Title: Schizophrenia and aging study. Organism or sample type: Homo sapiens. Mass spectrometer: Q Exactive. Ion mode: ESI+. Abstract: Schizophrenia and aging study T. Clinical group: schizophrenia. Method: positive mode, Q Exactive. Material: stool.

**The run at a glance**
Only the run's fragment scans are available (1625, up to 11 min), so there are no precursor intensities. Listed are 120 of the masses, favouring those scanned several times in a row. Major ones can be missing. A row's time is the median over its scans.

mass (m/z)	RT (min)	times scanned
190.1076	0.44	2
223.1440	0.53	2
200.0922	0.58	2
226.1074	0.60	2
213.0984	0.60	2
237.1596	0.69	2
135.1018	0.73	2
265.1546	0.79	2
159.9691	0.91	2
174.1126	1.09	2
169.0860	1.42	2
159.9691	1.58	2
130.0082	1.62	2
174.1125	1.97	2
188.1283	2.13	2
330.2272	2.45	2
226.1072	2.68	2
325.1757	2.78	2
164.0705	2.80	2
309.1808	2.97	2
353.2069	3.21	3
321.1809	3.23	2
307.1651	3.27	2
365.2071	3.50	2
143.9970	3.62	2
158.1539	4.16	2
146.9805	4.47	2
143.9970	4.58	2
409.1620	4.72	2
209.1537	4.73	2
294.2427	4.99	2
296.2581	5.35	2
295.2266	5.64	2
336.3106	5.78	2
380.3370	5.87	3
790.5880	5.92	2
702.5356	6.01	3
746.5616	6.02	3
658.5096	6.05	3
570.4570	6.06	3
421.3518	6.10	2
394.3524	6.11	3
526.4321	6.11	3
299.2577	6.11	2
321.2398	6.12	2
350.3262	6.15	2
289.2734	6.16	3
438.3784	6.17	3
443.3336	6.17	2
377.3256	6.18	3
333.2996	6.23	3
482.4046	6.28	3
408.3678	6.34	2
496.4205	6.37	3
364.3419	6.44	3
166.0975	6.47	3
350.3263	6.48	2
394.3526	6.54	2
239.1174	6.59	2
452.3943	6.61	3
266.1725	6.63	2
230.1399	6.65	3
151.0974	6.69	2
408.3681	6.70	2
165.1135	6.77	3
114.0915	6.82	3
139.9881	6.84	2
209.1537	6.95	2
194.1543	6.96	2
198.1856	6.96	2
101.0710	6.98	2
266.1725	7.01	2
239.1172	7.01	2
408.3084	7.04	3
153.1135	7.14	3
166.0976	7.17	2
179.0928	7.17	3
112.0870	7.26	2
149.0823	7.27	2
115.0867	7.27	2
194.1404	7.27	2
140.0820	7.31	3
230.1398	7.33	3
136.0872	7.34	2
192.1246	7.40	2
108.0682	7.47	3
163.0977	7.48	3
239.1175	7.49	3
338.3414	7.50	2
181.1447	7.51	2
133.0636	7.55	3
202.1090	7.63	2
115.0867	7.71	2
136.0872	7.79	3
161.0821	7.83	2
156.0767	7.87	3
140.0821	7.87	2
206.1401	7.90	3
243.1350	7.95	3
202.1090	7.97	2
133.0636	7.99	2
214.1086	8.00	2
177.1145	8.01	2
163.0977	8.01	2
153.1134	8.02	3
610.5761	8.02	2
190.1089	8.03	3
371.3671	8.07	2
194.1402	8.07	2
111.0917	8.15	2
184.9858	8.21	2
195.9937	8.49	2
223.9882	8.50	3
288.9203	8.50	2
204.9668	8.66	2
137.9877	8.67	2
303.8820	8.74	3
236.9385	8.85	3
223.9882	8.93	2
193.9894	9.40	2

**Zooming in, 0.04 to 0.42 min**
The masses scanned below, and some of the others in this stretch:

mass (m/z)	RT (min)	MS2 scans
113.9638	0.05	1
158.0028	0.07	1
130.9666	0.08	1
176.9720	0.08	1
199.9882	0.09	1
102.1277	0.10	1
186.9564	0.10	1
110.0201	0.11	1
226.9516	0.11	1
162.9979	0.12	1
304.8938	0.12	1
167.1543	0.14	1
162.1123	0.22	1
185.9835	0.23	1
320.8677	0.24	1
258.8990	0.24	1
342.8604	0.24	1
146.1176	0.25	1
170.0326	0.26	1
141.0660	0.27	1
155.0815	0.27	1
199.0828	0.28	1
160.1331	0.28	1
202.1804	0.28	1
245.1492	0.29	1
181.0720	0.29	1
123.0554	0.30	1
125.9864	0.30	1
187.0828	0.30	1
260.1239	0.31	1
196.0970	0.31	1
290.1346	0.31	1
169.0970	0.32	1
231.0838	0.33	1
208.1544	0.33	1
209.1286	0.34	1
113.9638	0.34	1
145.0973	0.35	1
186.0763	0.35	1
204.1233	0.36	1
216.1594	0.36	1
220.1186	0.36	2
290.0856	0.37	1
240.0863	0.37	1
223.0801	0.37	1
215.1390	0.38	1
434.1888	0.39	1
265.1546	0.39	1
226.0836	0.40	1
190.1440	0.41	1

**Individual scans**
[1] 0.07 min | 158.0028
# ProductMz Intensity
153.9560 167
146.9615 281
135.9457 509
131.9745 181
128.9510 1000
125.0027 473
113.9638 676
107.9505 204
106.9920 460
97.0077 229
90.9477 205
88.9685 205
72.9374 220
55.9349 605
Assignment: Likely inorganic or metal-containing ion. Estimated probability 0.80.

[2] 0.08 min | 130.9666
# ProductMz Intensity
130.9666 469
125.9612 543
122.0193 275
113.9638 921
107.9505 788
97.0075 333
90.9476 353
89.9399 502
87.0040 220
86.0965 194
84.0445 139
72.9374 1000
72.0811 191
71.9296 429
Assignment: Reads as iron adduct ion (FeC2H5NO2+). Estimated probability 0.97.

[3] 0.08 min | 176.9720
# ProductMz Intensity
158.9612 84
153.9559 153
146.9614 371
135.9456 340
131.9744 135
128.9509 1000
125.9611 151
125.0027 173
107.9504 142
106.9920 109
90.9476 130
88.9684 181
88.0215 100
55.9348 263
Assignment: Likely inorganic or metal-containing ion. Estimated probability 0.80.

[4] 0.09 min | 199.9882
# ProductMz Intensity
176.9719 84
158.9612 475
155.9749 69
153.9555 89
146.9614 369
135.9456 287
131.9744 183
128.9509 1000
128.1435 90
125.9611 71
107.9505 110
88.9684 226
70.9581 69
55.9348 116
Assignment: Likely inorganic or metal-containing ion. Estimated probability 0.80.

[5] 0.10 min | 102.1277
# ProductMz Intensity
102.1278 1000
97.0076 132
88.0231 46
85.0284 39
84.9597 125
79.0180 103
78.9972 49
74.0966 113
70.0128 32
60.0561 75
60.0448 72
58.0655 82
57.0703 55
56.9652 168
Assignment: Likely formula C6H15N ([M+H]+, ion C6H16N+).

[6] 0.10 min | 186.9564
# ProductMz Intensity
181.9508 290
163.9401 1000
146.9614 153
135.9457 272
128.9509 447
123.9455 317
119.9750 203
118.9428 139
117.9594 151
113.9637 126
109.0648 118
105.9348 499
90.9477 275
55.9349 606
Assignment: Likely inorganic or metal-containing ion. Estimated probability 0.80.

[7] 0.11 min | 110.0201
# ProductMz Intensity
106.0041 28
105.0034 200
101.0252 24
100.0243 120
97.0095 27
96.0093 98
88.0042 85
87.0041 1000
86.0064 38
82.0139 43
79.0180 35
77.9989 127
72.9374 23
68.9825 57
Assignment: Likely inorganic or metal-containing ion. Estimated probability 0.91.

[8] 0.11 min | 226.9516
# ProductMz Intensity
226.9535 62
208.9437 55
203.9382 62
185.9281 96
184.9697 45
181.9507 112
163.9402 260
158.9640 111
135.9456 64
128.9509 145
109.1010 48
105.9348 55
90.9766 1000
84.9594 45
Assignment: Likely salt cluster ion. Estimated probability 0.80.

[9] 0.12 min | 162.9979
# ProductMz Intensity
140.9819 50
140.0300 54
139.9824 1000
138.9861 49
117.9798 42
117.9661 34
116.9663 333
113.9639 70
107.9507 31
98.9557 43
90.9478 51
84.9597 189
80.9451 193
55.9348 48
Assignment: Likely inorganic or metal-containing ion. Estimated probability 0.80.

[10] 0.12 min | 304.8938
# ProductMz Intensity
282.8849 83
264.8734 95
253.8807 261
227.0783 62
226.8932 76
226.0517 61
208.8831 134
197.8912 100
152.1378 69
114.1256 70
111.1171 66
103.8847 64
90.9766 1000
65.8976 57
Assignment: Likely inorganic or metal-containing ion. Estimated probability 0.80.

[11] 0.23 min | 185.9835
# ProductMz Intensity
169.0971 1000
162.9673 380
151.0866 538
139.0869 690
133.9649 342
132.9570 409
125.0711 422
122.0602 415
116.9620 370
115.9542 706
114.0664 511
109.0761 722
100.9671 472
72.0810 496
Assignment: Likely inorganic or metal-containing ion. A better scan would help confirm this. Estimated probability 0.78.

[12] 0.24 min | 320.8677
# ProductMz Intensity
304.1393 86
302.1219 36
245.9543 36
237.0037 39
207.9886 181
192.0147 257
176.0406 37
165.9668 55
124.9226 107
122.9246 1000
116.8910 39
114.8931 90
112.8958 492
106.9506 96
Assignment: Likely inorganic or metal-containing ion. Estimated probability 0.65.

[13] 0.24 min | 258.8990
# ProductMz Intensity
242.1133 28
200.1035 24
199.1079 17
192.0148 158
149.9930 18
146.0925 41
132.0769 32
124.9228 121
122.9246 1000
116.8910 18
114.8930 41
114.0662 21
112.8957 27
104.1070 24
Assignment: Likely inorganic or metal-containing ion. Estimated probability 0.80.

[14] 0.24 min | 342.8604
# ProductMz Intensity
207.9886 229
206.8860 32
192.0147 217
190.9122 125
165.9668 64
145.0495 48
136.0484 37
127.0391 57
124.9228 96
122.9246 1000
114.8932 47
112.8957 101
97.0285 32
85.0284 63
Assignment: Likely inorganic or metal-containing ion. A better scan would help confirm this. Estimated probability 0.78.

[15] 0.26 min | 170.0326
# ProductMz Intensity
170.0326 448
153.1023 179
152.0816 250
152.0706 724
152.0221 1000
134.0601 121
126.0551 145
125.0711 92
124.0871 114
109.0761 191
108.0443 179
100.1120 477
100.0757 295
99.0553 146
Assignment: Precursor loses H2O to 152.0221. Formula: undetermined. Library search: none.

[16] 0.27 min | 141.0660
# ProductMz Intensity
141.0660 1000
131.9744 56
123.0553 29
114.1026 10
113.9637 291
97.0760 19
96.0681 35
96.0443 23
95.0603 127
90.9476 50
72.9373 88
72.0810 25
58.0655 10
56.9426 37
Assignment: Tentative composition C6H9N2O2+.

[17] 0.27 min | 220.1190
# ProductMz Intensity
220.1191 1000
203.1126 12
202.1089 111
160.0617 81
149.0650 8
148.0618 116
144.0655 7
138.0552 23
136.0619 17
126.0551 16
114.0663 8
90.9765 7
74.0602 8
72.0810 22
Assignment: Tentatively Zeatin, CC(=CCNc1nc[nH]c2ncnc1-2)CO (C10H13N5O, [M+H]+). Estimated probability 0.64.
Assigned peaks:
- 220.1191 = precursor
- 202.1089 = C10H12N5+ (H2O lost)
- 160.0617 = C7H6N5+ (C3H8O lost)
- 148.0618 = C6H6N5+ (C4H8O lost)
- 136.0619 = C5H6N5+ (C5H8O lost)
- 114.0663 = C4H8N3O+
- 74.0602 = C3H8NO+
- 72.0810 = C4H10N+
Candidates for C10H13N5O [M+H]+, with the chance of each:
- Zeatin, CC(=CCNc1nc[nH]c2ncnc1-2)CO 64%
- 1-(7H-purin-6-yl)piperidin-4-ol, OC1CCN(c2ncnc3nc[nH]c23)CC1 3%
- other 33%

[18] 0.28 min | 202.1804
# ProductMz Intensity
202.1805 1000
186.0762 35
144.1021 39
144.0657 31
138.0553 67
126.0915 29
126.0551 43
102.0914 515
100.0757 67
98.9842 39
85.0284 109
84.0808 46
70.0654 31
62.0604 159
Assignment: Likely formula C11H23NO2 ([M+H]+, ion C11H24NO2+). Estimated probability 0.76.
Assigned peaks:
- 202.1805 = precursor
- 144.1021 = C7H14NO2+ (C4H10 lost)
- 102.0914 = C5H12NO+
- 100.0757 = C5H10NO+
- 85.0284 = C4H5O2+
- 84.0808 = C5H10N+
- 70.0654 = C4H8N+
- 62.0604 = C2H8NO+

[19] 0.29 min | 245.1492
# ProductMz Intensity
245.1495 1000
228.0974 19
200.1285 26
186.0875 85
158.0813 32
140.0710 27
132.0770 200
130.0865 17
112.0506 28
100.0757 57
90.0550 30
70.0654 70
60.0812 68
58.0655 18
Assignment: Composition C11H21N2O4+; not identified further.

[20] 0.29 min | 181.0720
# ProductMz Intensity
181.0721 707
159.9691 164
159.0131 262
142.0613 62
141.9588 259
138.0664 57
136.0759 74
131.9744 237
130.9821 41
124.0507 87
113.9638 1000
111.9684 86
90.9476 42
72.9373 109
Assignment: Composition C7H9N4O2+; not identified further. Some main peaks are unassigned, so the spectrum may be mixed.

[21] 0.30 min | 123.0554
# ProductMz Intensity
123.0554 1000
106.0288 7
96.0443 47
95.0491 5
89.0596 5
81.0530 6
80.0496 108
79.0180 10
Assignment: [M+H]+ of C6H6N2O, probably Nicotinamide, NC(=O)c1cccnc1. Estimated probability 0.87.
Assigned peaks:
- 123.0554 = precursor
- 106.0288 = C6H4NO+ (NH3 lost)
- 96.0443 = C5H6NO+ (HCN lost)
- 80.0496 = C5H6N+ (HNCO lost)
- 79.0180 = C5H3O+ (CH4N2 lost)
Candidates for C6H6N2O [M+H]+, with the chance of each:
- Nicotinamide, NC(=O)c1cccnc1 87%
- other 13%

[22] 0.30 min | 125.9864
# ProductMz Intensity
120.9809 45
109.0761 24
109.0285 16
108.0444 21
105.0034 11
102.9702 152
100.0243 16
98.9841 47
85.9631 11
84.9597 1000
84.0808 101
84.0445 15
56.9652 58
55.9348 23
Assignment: Reads as calcium adduct ion (CaC3H4NO2+). Estimated probability 0.65.

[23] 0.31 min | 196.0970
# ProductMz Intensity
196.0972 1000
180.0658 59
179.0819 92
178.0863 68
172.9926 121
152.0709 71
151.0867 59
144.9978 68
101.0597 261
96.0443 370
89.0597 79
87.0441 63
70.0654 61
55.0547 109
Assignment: Tentative composition C10H14NO3+. Estimated probability 0.83.
Assigned peaks:
- 196.0972 = precursor
- 180.0658 = C9H10NO3+ (CH4 lost)
- 178.0863 = C10H12NO2+ (H2O lost)
- 152.0709 = C8H10NO2+ (C2H4O lost)
- 101.0597 = C5H9O2+ (C5H5NO lost)
- 96.0443 = C5H6NO+
- 89.0597 = C4H9O2+
- 87.0441 = C4H7O2+
- 70.0654 = C4H8N+
- 55.0547 = C4H7+

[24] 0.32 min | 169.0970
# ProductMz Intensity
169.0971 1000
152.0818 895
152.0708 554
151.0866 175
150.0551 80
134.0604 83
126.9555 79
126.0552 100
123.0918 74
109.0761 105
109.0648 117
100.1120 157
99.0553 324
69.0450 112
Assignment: Composition C8H13N2O2+; not identified further. Estimated probability 0.99.
Assigned peaks:
- 169.0971 = precursor
- 152.0708 = C8H10NO2+ (NH3 lost)
- 151.0866 = C8H11N2O+ (H2O lost)
- 134.0604 = C8H8NO+ (H2O + NH3 lost)
- 126.0552 = C6H8NO2+ (C2H5N lost)
- 123.0918 = C7H11N2+ (CH2O2 lost)
- 109.0761 = C6H9N2+ (C2H4O2 lost)
- 109.0648 = C7H9O+ (CH4N2O lost)
- 99.0553 = C4H7N2O+ (C4H6O lost)
- 69.0450 = C3H5N2+

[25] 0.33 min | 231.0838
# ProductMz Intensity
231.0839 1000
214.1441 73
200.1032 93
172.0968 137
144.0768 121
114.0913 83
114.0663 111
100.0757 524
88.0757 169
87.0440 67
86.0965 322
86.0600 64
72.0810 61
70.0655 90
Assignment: Fragments with one fitting formula: 114.0663 C4H8N3O+, 100.0757 C5H10NO+, 88.0757 C4H10NO+, 87.0440 C4H7O2+, 86.0600 C4H8NO+, 72.0810 C4H10N+, 70.0655 C4H8N+. Formula: undetermined. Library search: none.

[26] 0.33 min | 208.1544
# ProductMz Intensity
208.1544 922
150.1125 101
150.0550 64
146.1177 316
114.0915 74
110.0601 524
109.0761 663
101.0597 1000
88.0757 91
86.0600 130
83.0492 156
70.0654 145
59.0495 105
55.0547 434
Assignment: Tentative composition C9H22NO4+. A better scan would help confirm this. Estimated probability 0.75.
Assigned peaks:
- 208.1544 = precursor
- 150.1125 = C6H16NO3+ (C3H6O lost)
- 146.1177 = C7H16NO2+ (C2H6O2 lost)
- 114.0915 = C6H12NO+
- 110.0601 = C6H8NO+
- 101.0597 = C5H9O2+
- 88.0757 = C4H10NO+
- 86.0600 = C4H8NO+
- 83.0492 = C5H7O+
- 70.0654 = C4H8N+
- 59.0495 = C3H7O+
- 55.0547 = C4H7+

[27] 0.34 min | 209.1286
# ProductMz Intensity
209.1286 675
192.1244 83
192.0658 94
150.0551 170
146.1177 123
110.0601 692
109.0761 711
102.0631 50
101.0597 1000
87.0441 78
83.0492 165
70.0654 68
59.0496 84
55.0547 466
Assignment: Tentative composition C11H17N2O2+. Estimated probability 0.84.
Assigned peaks:
- 209.1286 = precursor
- 150.0551 = C8H8NO2+ (C3H9N lost)
- 110.0601 = C6H8NO+ (C5H9NO lost)
- 109.0761 = C6H9N2+
- 101.0597 = C5H9O2+
- 87.0441 = C4H7O2+
- 83.0492 = C5H7O+
- 70.0654 = C4H8N+
- 59.0496 = C3H7O+
- 55.0547 = C4H7+

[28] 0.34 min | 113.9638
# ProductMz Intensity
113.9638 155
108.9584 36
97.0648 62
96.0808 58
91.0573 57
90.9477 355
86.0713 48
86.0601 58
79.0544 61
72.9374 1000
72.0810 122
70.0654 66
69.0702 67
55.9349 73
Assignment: Reads as iron adduct ion (FeC2H4NO+). Estimated probability 0.97.

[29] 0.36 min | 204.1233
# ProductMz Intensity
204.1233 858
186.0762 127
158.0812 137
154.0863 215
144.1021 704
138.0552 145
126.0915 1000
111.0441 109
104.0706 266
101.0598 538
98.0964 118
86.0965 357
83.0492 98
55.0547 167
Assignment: Composition C9H18NO4+; not identified further. Estimated probability 1.00.
Assigned peaks:
- 204.1233 = precursor
- 158.0812 = C7H12NO3+ (C2H6O lost)
- 154.0863 = C8H12NO2+
- 144.1021 = C7H14NO2+ (C2H4O2 lost)
- 138.0552 = C7H8NO2+
- 126.0915 = C7H12NO+ (C2H6O3 lost)
- 111.0441 = C6H7O2+
- 104.0706 = C4H10NO2+
- 101.0598 = C5H9O2+
- 98.0964 = C6H12N+
- 86.0965 = C5H12N+
- 83.0492 = C5H7O+
- 55.0547 = C4H7+

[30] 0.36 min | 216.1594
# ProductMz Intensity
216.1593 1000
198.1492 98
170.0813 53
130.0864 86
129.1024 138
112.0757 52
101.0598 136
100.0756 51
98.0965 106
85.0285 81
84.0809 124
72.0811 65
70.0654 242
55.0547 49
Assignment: Likely formula C11H21NO3 ([M+H]+, ion C11H22NO3+). Estimated probability 0.83.
Assigned peaks:
- 216.1593 = precursor
- 198.1492 = C11H20NO2+ (H2O lost)
- 130.0864 = C6H12NO2+ (C5H10O lost)
- 112.0757 = C6H10NO+
- 101.0598 = C5H9O2+
- 100.0756 = C5H10NO+
- 98.0965 = C6H12N+
- 85.0285 = C4H5O2+
- 84.0809 = C5H10N+
- 72.0811 = C4H10N+
- 70.0654 = C4H8N+
- 55.0547 = C4H7+

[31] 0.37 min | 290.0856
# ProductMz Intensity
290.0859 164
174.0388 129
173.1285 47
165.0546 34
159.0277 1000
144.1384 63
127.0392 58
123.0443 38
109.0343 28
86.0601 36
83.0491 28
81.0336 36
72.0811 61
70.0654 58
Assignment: Likely formula C10H13N5O4 ([M+Na]+, ion C10H13N5NaO4+). Estimated probability 0.72.
Assigned peaks:
- 290.0859 = precursor
- 174.0388 = C5H5N5NaO+
- 159.0277 = C5H4N4NaO+
- 127.0392 = C6H7O3+
- 72.0811 = C4H10N+
- 70.0654 = C4H8N+
Candidates for C10H13N5O4 [M+Na]+, with the chance of each:
- 2'-Deoxyguanosine, N=c1nc(O)c2ncn(C3CC(O)C(CO)O3)c2[nH]1 10%
- 8-Oxo-2-deoxyadenosine, Nc1ncnc2c1[nH]c(=O)n2C1CC(O)C(CO)O1 4%
- Nc1nc(=O)c2ncn(C3OC(CO)CC3O)c2[nH]1 3%
- other 83%

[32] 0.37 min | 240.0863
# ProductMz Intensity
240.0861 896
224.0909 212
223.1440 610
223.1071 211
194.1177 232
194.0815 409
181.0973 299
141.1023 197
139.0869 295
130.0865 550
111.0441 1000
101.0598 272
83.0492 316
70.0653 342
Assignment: Tentative composition C11H14NO5+.

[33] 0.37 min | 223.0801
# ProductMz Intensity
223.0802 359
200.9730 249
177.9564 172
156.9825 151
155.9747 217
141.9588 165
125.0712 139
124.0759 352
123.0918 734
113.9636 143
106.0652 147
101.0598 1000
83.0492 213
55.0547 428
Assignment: Fragments with one fitting formula: 125.0712 C6H9N2O+, 101.0598 C5H9O2+, 83.0492 C5H7O+, 55.0547 C4H7+. Formula: undetermined. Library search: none.

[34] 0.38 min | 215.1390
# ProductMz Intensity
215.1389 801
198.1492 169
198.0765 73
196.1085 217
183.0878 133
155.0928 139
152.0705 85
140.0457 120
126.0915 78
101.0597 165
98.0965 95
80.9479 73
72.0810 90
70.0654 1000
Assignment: Likely formula C10H18N2O3 ([M+H]+, ion C10H19N2O3+). Estimated probability 0.78. Class: Carboxylic acids and derivatives.
Assigned peaks:
- 215.1389 = precursor
- 152.0705 = C8H10NO2+
- 126.0915 = C7H12NO+ (C3H7NO2 lost)
- 101.0597 = C5H9O2+
- 98.0965 = C6H12N+
- 72.0810 = C4H10N+
- 70.0654 = C4H8N+

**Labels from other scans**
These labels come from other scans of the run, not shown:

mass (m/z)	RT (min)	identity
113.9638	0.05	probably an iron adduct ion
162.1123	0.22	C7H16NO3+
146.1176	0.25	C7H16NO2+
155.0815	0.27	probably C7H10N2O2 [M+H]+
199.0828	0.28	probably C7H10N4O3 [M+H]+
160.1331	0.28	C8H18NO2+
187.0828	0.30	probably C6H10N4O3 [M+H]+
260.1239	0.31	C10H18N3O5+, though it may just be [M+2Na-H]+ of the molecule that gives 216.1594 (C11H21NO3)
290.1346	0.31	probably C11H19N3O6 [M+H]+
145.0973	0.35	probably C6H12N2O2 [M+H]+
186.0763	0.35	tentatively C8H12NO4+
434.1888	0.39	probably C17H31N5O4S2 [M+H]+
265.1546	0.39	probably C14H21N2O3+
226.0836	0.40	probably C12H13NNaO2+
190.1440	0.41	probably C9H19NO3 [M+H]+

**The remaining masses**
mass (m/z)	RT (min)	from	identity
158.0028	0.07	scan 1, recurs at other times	probably an inorganic or metal-containing ion (perhaps background, or a peak's tail)
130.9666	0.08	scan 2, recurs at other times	probably an iron adduct ion (perhaps background, or a peak's tail)
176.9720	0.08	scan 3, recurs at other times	probably an inorganic or metal-containing ion (perhaps background, or a peak's tail)
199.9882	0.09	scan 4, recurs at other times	probably an inorganic or metal-containing ion (perhaps background, or a peak's tail)
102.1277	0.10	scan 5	probably C6H15N [M+H]+
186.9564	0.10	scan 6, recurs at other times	probably an inorganic or metal-containing ion (perhaps background, or a peak's tail)
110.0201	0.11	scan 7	probably an inorganic or metal-containing ion
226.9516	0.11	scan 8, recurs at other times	probably a salt cluster ion (perhaps background, or a peak's tail)
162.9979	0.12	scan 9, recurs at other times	probably an inorganic or metal-containing ion (perhaps background, or a peak's tail)
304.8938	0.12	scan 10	probably an inorganic or metal-containing ion
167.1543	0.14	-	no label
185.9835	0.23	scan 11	probably an inorganic or metal-containing ion
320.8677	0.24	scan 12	probably an inorganic or metal-containing ion
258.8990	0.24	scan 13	probably an inorganic or metal-containing ion
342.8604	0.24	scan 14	probably an inorganic or metal-containing ion
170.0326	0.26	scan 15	no label
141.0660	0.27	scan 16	tentatively C6H9N2O2+
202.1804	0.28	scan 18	probably C11H23NO2 [M+H]+
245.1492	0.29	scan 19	probably C11H21N2O4+
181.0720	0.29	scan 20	probably C7H9N4O2+ (the spectrum may be mixed)
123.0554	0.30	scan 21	likely Nicotinamide, C6H6N2O [M+H]+
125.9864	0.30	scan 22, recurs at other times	probably a calcium adduct ion (perhaps background, or a peak's tail)
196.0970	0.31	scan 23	tentatively C10H14NO3+
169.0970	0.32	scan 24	C8H13N2O2+
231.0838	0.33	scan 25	no label
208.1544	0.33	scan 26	tentatively C9H22NO4+
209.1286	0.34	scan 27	tentatively C11H17N2O2+
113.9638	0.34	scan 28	probably an iron adduct ion
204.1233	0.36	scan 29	C9H18NO4+
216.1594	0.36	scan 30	probably C11H21NO3 [M+H]+
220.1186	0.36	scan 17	tentatively Zeatin, C10H13N5O [M+H]+
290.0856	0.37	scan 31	probably C10H13N5O4 [M+Na]+
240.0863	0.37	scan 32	tentatively C11H14NO5+
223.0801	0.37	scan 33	no label
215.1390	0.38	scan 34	probably C10H18N2O3 [M+H]+